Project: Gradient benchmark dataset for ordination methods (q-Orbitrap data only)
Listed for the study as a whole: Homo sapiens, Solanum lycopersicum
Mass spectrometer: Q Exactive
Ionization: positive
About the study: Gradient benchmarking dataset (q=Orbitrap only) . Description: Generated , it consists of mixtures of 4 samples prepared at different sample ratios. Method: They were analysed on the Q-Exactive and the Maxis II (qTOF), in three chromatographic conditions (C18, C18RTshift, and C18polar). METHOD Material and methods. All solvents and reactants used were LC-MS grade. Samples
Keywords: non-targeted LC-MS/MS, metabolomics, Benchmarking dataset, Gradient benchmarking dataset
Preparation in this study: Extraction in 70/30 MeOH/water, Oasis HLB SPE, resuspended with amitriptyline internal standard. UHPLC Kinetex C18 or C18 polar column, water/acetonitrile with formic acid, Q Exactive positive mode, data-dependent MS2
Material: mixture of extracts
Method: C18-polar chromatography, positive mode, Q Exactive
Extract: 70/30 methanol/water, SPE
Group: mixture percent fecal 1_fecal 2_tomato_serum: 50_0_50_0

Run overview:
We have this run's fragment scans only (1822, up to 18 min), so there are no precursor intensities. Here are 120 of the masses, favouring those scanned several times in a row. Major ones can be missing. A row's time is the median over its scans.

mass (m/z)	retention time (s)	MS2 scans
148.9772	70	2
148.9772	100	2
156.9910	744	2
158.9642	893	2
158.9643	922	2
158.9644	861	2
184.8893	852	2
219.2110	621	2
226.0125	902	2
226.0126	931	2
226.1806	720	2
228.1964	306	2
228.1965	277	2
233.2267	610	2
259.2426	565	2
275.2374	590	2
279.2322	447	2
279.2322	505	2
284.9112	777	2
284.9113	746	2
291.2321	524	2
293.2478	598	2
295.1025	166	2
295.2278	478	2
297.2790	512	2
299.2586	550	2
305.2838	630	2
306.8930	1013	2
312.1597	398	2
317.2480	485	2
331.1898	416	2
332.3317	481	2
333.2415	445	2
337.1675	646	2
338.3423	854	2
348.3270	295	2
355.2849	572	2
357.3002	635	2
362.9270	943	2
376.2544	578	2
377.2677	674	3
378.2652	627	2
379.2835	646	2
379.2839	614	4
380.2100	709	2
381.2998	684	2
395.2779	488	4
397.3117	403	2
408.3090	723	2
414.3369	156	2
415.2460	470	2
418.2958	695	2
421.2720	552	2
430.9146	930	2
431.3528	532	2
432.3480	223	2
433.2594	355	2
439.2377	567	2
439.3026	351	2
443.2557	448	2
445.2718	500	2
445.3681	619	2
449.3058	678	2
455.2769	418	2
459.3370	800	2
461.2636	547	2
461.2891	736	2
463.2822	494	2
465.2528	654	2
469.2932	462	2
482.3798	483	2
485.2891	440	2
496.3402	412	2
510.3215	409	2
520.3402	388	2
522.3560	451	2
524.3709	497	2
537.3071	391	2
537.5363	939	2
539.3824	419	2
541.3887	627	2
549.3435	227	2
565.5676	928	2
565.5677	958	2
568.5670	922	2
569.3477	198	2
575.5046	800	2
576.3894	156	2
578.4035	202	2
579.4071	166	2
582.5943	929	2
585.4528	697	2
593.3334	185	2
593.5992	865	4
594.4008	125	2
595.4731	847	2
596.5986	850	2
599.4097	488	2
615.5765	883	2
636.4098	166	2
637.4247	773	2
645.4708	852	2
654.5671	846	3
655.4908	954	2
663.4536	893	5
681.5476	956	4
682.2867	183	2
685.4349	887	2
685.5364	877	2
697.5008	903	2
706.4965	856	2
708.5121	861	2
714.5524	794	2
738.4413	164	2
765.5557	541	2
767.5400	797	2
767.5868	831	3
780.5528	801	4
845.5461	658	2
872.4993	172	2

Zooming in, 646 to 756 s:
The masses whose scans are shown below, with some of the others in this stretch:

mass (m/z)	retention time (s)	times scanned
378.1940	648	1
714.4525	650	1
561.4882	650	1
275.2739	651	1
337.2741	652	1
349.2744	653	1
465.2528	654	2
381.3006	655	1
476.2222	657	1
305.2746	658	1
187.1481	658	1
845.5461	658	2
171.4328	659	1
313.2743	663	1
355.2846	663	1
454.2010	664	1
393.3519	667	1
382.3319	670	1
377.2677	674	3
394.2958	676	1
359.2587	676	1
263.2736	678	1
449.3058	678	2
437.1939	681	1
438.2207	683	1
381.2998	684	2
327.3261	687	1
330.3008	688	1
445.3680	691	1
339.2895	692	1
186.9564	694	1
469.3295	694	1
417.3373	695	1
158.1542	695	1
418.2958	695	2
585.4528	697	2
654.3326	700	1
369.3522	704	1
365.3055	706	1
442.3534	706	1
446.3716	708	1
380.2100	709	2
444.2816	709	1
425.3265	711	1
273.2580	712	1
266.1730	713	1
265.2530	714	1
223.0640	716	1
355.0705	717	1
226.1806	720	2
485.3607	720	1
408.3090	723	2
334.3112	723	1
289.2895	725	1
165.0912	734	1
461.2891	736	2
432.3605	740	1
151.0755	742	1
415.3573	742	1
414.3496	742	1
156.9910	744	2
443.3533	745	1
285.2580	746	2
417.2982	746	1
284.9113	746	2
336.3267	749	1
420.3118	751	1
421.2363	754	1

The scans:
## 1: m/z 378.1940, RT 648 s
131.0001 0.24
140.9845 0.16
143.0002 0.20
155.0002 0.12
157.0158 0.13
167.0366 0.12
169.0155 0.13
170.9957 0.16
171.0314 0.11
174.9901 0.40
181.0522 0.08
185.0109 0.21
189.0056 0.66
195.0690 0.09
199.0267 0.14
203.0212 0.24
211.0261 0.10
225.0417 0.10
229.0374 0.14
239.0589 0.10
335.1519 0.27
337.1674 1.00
Likely metal adduct ion. (p = 0.69)

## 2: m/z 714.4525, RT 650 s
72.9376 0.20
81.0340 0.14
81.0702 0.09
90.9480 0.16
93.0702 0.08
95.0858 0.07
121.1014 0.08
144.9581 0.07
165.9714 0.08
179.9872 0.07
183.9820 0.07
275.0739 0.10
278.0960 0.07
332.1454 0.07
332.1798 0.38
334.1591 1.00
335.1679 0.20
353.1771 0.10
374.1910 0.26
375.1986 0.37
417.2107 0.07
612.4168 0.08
Low-mass fragments fit 95.0858 C7H11+, 93.0702 C7H9+, 81.0702 C6H9+, 81.0340 C5H5O+. Formula: undetermined. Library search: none.

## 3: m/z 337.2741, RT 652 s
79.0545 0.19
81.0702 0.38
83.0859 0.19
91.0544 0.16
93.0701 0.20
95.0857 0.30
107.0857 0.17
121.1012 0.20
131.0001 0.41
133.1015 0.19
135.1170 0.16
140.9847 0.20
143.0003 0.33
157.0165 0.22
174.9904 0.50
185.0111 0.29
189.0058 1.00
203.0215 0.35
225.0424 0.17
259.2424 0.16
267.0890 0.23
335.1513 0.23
The ion is C21H37O3+. Some main peaks are unassigned, so the spectrum may be mixed.

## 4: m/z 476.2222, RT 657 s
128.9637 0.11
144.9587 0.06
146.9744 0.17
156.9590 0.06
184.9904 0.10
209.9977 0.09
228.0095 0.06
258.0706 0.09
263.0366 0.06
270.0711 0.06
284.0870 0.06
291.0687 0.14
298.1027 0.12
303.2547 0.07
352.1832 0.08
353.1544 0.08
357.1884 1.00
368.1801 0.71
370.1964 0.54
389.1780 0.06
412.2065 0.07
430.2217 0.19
Ranked ion formulas (unconfirmed): C24H34N3O5S+ 0.47. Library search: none.

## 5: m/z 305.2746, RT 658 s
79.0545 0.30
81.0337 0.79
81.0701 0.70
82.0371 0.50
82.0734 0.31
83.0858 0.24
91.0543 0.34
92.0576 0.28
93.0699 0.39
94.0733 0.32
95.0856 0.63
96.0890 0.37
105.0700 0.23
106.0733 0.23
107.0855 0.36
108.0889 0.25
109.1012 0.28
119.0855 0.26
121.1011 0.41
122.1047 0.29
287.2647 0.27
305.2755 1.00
Neutral losses: H2O to 287.2647. Low-mass fragments fit 105.0700 C8H9+, 95.0856 C7H11+, 93.0699 C7H9+, 91.0543 C7H7+, 83.0858 C6H11+, 81.0701 C6H9+, 81.0337 C5H5O+, 79.0545 C6H7+. Commonly read as 91.0543 (benzyl or tropylium), though other structures fit. Formula: undetermined. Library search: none.

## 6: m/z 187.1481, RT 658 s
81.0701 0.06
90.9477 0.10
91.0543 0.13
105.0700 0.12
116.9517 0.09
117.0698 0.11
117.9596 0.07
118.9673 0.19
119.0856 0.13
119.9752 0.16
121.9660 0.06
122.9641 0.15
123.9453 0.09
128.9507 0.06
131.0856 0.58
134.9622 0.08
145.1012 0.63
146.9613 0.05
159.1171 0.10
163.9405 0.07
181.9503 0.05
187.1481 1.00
Ion formula probably C14H19+. (p = 0.78).
Peaks: m/z 81.0701 C6H9+ loss of C8H10; m/z 91.0543 C7H7+ loss of C7H12; m/z 105.0700 C8H9+ loss of C6H10; m/z 117.0698 C9H9+ loss of C5H10; m/z 119.0856 C9H11+ loss of C5H8; m/z 131.0856 C10H11+ loss of C4H8; m/z 145.1012 C11H13+ loss of C3H6; m/z 159.1171 C12H15+ loss of C2H4; m/z 187.1481 C14H19+ precursor

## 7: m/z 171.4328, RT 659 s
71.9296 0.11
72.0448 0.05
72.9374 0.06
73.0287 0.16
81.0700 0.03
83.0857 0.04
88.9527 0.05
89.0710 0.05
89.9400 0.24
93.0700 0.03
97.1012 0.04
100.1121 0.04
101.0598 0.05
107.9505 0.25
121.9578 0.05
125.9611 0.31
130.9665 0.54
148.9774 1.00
Formula: undetermined. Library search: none.

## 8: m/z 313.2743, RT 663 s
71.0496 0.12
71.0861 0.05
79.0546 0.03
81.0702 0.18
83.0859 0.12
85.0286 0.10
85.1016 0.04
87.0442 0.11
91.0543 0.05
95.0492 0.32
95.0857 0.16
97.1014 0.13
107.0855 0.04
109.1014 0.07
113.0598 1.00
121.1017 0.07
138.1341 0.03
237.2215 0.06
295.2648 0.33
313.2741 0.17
C19H37O3+; most likely C19H36O3 as [M+H]+. No structure assigned. (p = 0.89).
Peaks: m/z 71.0496 C4H7O+; m/z 71.0861 C5H11+; m/z 81.0702 C6H9+; m/z 83.0859 C6H11+; m/z 85.0286 C4H5O2+; m/z 87.0442 C4H7O2+; m/z 91.0543 C7H7+; m/z 95.0492 C6H7O+; m/z 95.0857 C7H11+; m/z 97.1014 C7H13+; m/z 109.1014 C8H13+; m/z 113.0598 C6H9O2+; m/z 237.2215 C16H29O+ loss of C3H8O2; m/z 313.2741 C19H37O3+ precursor
Chance of each structure for C19H36O3 [M+H]+: CCCCCCCCCCCCCC=CC(=O)CC(O)CO (in silico): 0.16; other: 0.84

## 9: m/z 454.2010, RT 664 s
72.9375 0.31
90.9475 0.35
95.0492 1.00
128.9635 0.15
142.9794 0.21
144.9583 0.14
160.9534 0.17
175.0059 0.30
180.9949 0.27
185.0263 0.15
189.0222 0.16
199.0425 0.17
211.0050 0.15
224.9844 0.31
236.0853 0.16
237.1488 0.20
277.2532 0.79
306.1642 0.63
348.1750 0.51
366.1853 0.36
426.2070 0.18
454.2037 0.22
Neutral losses: CO to 426.2070. Low-mass fragments fit 95.0492 C6H7O+. Formula: undetermined. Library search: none.

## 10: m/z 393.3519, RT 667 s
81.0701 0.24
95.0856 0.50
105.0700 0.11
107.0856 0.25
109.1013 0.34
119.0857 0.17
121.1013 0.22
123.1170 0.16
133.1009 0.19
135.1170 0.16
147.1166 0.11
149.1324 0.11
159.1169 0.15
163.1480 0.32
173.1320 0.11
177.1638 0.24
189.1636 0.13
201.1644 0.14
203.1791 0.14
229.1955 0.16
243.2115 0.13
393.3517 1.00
Ion formula probably C29H45+. (p = 0.86).
Peaks: m/z 81.0701 C6H9+; m/z 95.0856 C7H11+; m/z 105.0700 C8H9+; m/z 107.0856 C8H11+; m/z 109.1013 C8H13+; m/z 119.0857 C9H11+; m/z 123.1170 C9H15+; m/z 133.1009 C10H13+; m/z 135.1170 C10H15+; m/z 147.1166 C11H15+; m/z 149.1324 C11H17+; m/z 159.1169 C12H15+; m/z 163.1480 C12H19+; m/z 173.1320 C13H17+; m/z 177.1638 C13H21+; m/z 189.1636 C14H21+; m/z 201.1644 C15H21+ loss of C14H24; m/z 203.1791 C15H23+ loss of C14H22; m/z 229.1955 C17H25+ loss of C12H20; m/z 243.2115 C18H27+ loss of C11H18; m/z 393.3517 C29H45+ precursor

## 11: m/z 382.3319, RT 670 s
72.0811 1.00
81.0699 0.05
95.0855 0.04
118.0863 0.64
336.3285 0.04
Likely the lipid FA 18:1 amide of valine (C23H43NO3, [M+H]+). (p = 0.86).
Peaks: m/z 72.0811 C4H10N+; m/z 81.0699 C6H9+; m/z 118.0863 C5H12NO2+

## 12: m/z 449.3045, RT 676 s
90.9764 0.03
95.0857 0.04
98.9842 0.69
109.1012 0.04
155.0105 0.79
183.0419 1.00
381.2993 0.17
Ranked ion formulas (unconfirmed): C23H46O6P+ 0.12. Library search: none.

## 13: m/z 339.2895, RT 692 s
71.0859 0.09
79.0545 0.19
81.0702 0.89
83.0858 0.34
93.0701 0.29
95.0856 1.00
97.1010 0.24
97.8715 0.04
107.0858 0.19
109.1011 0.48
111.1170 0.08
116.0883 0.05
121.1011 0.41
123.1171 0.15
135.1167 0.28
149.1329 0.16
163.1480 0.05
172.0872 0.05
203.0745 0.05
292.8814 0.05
C21H39O3+; most likely C21H40O4 as [M+H-H2O]+. No structure assigned. (p = 0.87). Class: Glycerolipids.
Peaks: m/z 71.0859 C5H11+; m/z 79.0545 C6H7+; m/z 81.0702 C6H9+; m/z 83.0858 C6H11+; m/z 93.0701 C7H9+; m/z 95.0856 C7H11+; m/z 97.1010 C7H13+; m/z 107.0858 C8H11+; m/z 109.1011 C8H13+; m/z 111.1170 C8H15+; m/z 123.1171 C9H15+; m/z 135.1167 C10H15+; m/z 149.1329 C11H17+ loss of C10H22O3; m/z 163.1480 C12H19+ loss of C9H20O3

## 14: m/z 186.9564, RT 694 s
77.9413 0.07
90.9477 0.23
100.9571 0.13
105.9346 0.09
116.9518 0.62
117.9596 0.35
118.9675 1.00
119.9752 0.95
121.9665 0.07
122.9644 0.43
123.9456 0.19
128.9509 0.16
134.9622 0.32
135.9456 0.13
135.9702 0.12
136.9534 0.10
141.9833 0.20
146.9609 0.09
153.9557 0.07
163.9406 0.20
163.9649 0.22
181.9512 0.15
Likely inorganic or metal-containing ion. (p = 0.80)

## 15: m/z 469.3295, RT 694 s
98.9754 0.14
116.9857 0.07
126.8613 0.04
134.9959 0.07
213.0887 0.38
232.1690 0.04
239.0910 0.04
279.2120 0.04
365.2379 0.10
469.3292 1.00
C28H46NaO4+; most likely C28H46O4 as [M+Na]+. No structure assigned.

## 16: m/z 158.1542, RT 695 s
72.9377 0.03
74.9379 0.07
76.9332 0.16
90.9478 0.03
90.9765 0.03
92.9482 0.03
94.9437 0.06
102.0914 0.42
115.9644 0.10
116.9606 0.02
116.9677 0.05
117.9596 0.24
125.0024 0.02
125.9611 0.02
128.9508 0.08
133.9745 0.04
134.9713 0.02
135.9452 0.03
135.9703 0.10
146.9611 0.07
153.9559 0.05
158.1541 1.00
C9H20NO+; most likely C9H19NO as [M+H]+. No structure assigned.

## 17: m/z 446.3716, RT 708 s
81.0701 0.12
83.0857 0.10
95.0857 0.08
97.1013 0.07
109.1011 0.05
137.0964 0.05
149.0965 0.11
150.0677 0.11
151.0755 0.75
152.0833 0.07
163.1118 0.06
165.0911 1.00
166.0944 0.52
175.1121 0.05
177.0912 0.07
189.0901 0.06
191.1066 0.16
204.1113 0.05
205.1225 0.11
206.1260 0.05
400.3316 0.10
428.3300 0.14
Ion formula probably C29H49O3+. (p = 0.87) Class: Prenol lipids. What was isolated is the M+1 isotope of that ion.

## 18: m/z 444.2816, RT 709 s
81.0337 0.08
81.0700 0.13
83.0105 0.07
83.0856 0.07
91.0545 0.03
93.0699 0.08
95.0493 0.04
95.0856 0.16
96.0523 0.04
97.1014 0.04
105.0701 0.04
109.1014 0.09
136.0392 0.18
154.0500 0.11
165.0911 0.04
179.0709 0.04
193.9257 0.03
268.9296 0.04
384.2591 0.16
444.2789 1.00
Neutral losses: C2H4O2 to 384.2591. Low-mass fragments fit 154.0500 C7H8NO3+, 109.1014 C8H13+, 105.0701 C8H9+, 97.1014 C7H13+, 95.0856 C7H11+, 95.0493 C6H7O+, 93.0699 C7H9+, 91.0545 C7H7+, 83.0856 C6H11+, 81.0700 C6H9+, 81.0337 C5H5O+. Commonly read as 91.0545 (benzyl or tropylium), though other structures fit. Formula: undetermined. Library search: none.

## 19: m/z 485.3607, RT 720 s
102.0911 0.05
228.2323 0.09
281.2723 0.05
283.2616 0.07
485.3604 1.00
The ion is C29H50NaO4+. This ion alone may not settle the call.

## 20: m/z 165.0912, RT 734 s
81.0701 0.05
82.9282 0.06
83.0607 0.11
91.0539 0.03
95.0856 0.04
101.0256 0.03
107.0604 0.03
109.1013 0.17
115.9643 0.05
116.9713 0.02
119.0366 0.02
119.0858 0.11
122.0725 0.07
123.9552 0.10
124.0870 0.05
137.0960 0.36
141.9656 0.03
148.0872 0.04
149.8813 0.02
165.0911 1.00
C10H13O2+; most likely C10H12O2 as [M+H]+. No structure assigned. (p = 0.82).
Peaks: m/z 81.0701 C6H9+ loss of C4H4O2; m/z 91.0539 C7H7+ loss of C3H6O2; m/z 95.0856 C7H11+ loss of C3H2O2; m/z 109.1013 C8H13+ loss of C2O2; m/z 119.0858 C9H11+ loss of CH2O2; m/z 122.0725 C8H10O+•; m/z 137.0960 C9H13O+ loss of CO; m/z 165.0911 C10H13O2+ precursor
Chance of each structure for C10H12O2 [M+H]+: Duroquinone, CC1=C(C)C(=O)C(C)=C(C)C1=O: 0.18; other: 0.82

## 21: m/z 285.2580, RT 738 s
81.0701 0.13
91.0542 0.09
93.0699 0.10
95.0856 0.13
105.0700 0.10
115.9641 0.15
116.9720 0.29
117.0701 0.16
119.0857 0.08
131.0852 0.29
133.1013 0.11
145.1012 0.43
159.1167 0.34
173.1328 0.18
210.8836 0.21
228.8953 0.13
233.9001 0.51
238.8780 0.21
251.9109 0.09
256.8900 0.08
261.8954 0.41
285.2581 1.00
The ion is C21H33+. (p = 0.90).
Peaks: m/z 81.0701 C6H9+; m/z 91.0542 C7H7+ loss of C14H26; m/z 93.0699 C7H9+ loss of C14H24; m/z 95.0856 C7H11+ loss of C14H22; m/z 105.0700 C8H9+ loss of C13H24; m/z 117.0701 C9H9+ loss of C12H24; m/z 119.0857 C9H11+ loss of C12H22; m/z 131.0852 C10H11+ loss of C11H22; m/z 133.1013 C10H13+ loss of C11H20; m/z 145.1012 C11H13+ loss of C10H20; m/z 159.1167 C12H15+ loss of C9H18; m/z 173.1328 C13H17+ loss of C8H16; m/z 285.2581 C21H33+ precursor

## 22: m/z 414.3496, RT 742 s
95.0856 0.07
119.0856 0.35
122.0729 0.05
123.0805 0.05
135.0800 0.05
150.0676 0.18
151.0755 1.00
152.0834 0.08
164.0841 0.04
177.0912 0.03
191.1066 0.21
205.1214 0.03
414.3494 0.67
Low-mass fragments fit 123.0805 C8H11O+, 119.0856 C9H11+, 95.0856 C7H11+. Formula: undetermined. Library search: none.

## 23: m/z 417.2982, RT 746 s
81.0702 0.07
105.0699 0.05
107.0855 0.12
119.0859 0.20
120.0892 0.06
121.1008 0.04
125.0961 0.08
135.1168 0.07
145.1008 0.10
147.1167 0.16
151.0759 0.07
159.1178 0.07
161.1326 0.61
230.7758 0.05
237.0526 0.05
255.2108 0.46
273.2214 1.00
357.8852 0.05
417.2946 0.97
Low-mass fragments fit 161.1326 C12H17+, 151.0759 C9H11O2+, 147.1167 C11H15+, 145.1008 C11H13+, 135.1168 C10H15+, 125.0961 C8H13O+, 119.0859 C9H11+, 107.0855 C8H11+, 105.0699 C8H9+, 81.0702 C6H9+. Ranked ion formulas (unconfirmed): C24H42NaO4+ 0.15. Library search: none.

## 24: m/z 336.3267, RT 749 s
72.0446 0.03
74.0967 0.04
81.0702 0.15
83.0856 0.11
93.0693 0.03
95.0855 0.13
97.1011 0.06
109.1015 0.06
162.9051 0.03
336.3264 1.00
A weak lead: FA 18:2 amide of isobutylamine, C22H41NO, [M+H]+. (p = 0.53).
Peaks: m/z 72.0446 C3H6NO+; m/z 74.0967 C4H12N+; m/z 81.0702 C6H9+; m/z 83.0856 C6H11+; m/z 93.0693 C7H9+; m/z 95.0855 C7H11+; m/z 97.1011 C7H13+; m/z 109.1015 C8H13+; m/z 336.3264 C22H42NO+ precursor

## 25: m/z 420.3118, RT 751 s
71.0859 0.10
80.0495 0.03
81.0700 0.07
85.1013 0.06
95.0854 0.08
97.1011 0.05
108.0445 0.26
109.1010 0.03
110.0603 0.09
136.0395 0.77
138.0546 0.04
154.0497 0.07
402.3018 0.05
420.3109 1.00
[M+H]+ of C25H41NO4; a weak lead is 2-hydroxy-5-(octadecanoylamino)benzoic acid, CCCCCCCCCCCCCCCCCC(=O)Nc1ccc(O)c(C(=O)O)c1 or something close to it. (p = 0.51). Class: Benzene and substituted derivatives.
Peaks: m/z 71.0859 C5H11+; m/z 80.0495 C5H6N+; m/z 81.0700 C6H9+; m/z 85.1013 C6H13+; m/z 95.0854 C7H11+; m/z 97.1011 C7H13+; m/z 108.0445 C6H6NO+; m/z 110.0603 C6H8NO+; m/z 136.0395 C7H6NO2+; m/z 138.0546 C7H8NO2+; m/z 154.0497 C7H8NO3+; m/z 402.3018 C25H40NO3+ loss of H2O; m/z 420.3109 C25H42NO4+ precursor

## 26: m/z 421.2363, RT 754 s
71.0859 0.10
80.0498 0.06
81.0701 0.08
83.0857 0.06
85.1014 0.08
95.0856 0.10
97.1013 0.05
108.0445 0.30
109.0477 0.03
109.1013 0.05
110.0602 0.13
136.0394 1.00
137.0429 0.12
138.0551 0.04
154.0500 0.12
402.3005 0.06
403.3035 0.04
Low-mass fragments fit 154.0500 C7H8NO3+, 110.0602 C6H8NO+, 109.1013 C8H13+, 108.0445 C6H6NO+, 95.0856 C7H11+, 85.1014 C6H13+, 83.0857 C6H11+, 81.0701 C6H9+, 80.0498 C5H6N+, 71.0859 C5H11+. Formula: undetermined. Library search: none.

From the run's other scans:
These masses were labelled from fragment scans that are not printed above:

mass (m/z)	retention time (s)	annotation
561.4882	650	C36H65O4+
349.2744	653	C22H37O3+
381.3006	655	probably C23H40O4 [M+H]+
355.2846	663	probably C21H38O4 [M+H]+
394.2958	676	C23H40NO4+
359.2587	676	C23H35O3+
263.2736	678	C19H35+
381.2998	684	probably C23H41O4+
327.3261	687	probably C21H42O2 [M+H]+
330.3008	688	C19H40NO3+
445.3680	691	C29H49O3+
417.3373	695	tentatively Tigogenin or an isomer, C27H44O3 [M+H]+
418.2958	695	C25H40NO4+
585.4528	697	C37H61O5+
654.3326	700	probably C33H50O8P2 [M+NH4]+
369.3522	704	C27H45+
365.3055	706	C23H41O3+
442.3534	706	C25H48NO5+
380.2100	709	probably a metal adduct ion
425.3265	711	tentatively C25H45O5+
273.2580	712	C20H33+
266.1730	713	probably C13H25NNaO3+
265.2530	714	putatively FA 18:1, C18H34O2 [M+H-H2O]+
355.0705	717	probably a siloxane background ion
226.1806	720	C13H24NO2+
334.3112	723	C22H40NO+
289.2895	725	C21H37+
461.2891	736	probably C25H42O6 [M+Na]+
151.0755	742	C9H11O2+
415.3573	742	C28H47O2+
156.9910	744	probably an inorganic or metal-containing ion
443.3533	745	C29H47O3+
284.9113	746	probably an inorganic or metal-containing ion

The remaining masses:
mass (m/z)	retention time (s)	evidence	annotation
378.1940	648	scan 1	probably a metal adduct ion
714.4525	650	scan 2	unlabelled
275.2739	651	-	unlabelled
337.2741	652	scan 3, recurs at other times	probably C21H37O3+ (the spectrum may be mixed) (perhaps background, or a peak's tail)
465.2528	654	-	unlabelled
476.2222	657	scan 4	unlabelled
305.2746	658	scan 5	unlabelled
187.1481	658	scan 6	tentatively C14H19+
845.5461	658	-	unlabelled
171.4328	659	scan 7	unlabelled
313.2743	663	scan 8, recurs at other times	probably C19H36O3 [M+H]+ (perhaps background, or a peak's tail)
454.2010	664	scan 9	unlabelled
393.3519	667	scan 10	tentatively C29H45+
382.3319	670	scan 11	likely FA 18:1 amide of valine, C23H43NO3 [M+H]+
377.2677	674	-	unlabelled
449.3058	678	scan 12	unlabelled
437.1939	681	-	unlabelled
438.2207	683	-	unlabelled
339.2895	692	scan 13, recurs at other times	probably C21H40O4 [M+H-H2O]+ (perhaps background, or a peak's tail)
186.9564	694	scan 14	probably an inorganic or metal-containing ion
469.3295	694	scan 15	probably C28H46O4 [M+Na]+
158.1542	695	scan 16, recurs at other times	probably C9H19NO [M+H]+ (perhaps background, or a peak's tail)
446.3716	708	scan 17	perhaps an isotope peak of C29H49O3+
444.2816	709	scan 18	unlabelled
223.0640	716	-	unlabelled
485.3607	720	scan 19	probably C29H50NaO4+
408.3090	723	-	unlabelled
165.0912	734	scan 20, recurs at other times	probably C10H12O2 [M+H]+ (perhaps background, or a peak's tail)
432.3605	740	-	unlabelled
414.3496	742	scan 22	unlabelled
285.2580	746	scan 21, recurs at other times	C21H33+ (perhaps background, or a peak's tail)
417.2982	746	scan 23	unlabelled
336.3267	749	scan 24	tentatively FA 18:2 amide of isobutylamine, C22H41NO [M+H]+
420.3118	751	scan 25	tentatively 2-hydroxy-5-(octadecanoylamino)benzoic acid or an isomer, C25H41NO4 [M+H]+
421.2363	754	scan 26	unlabelled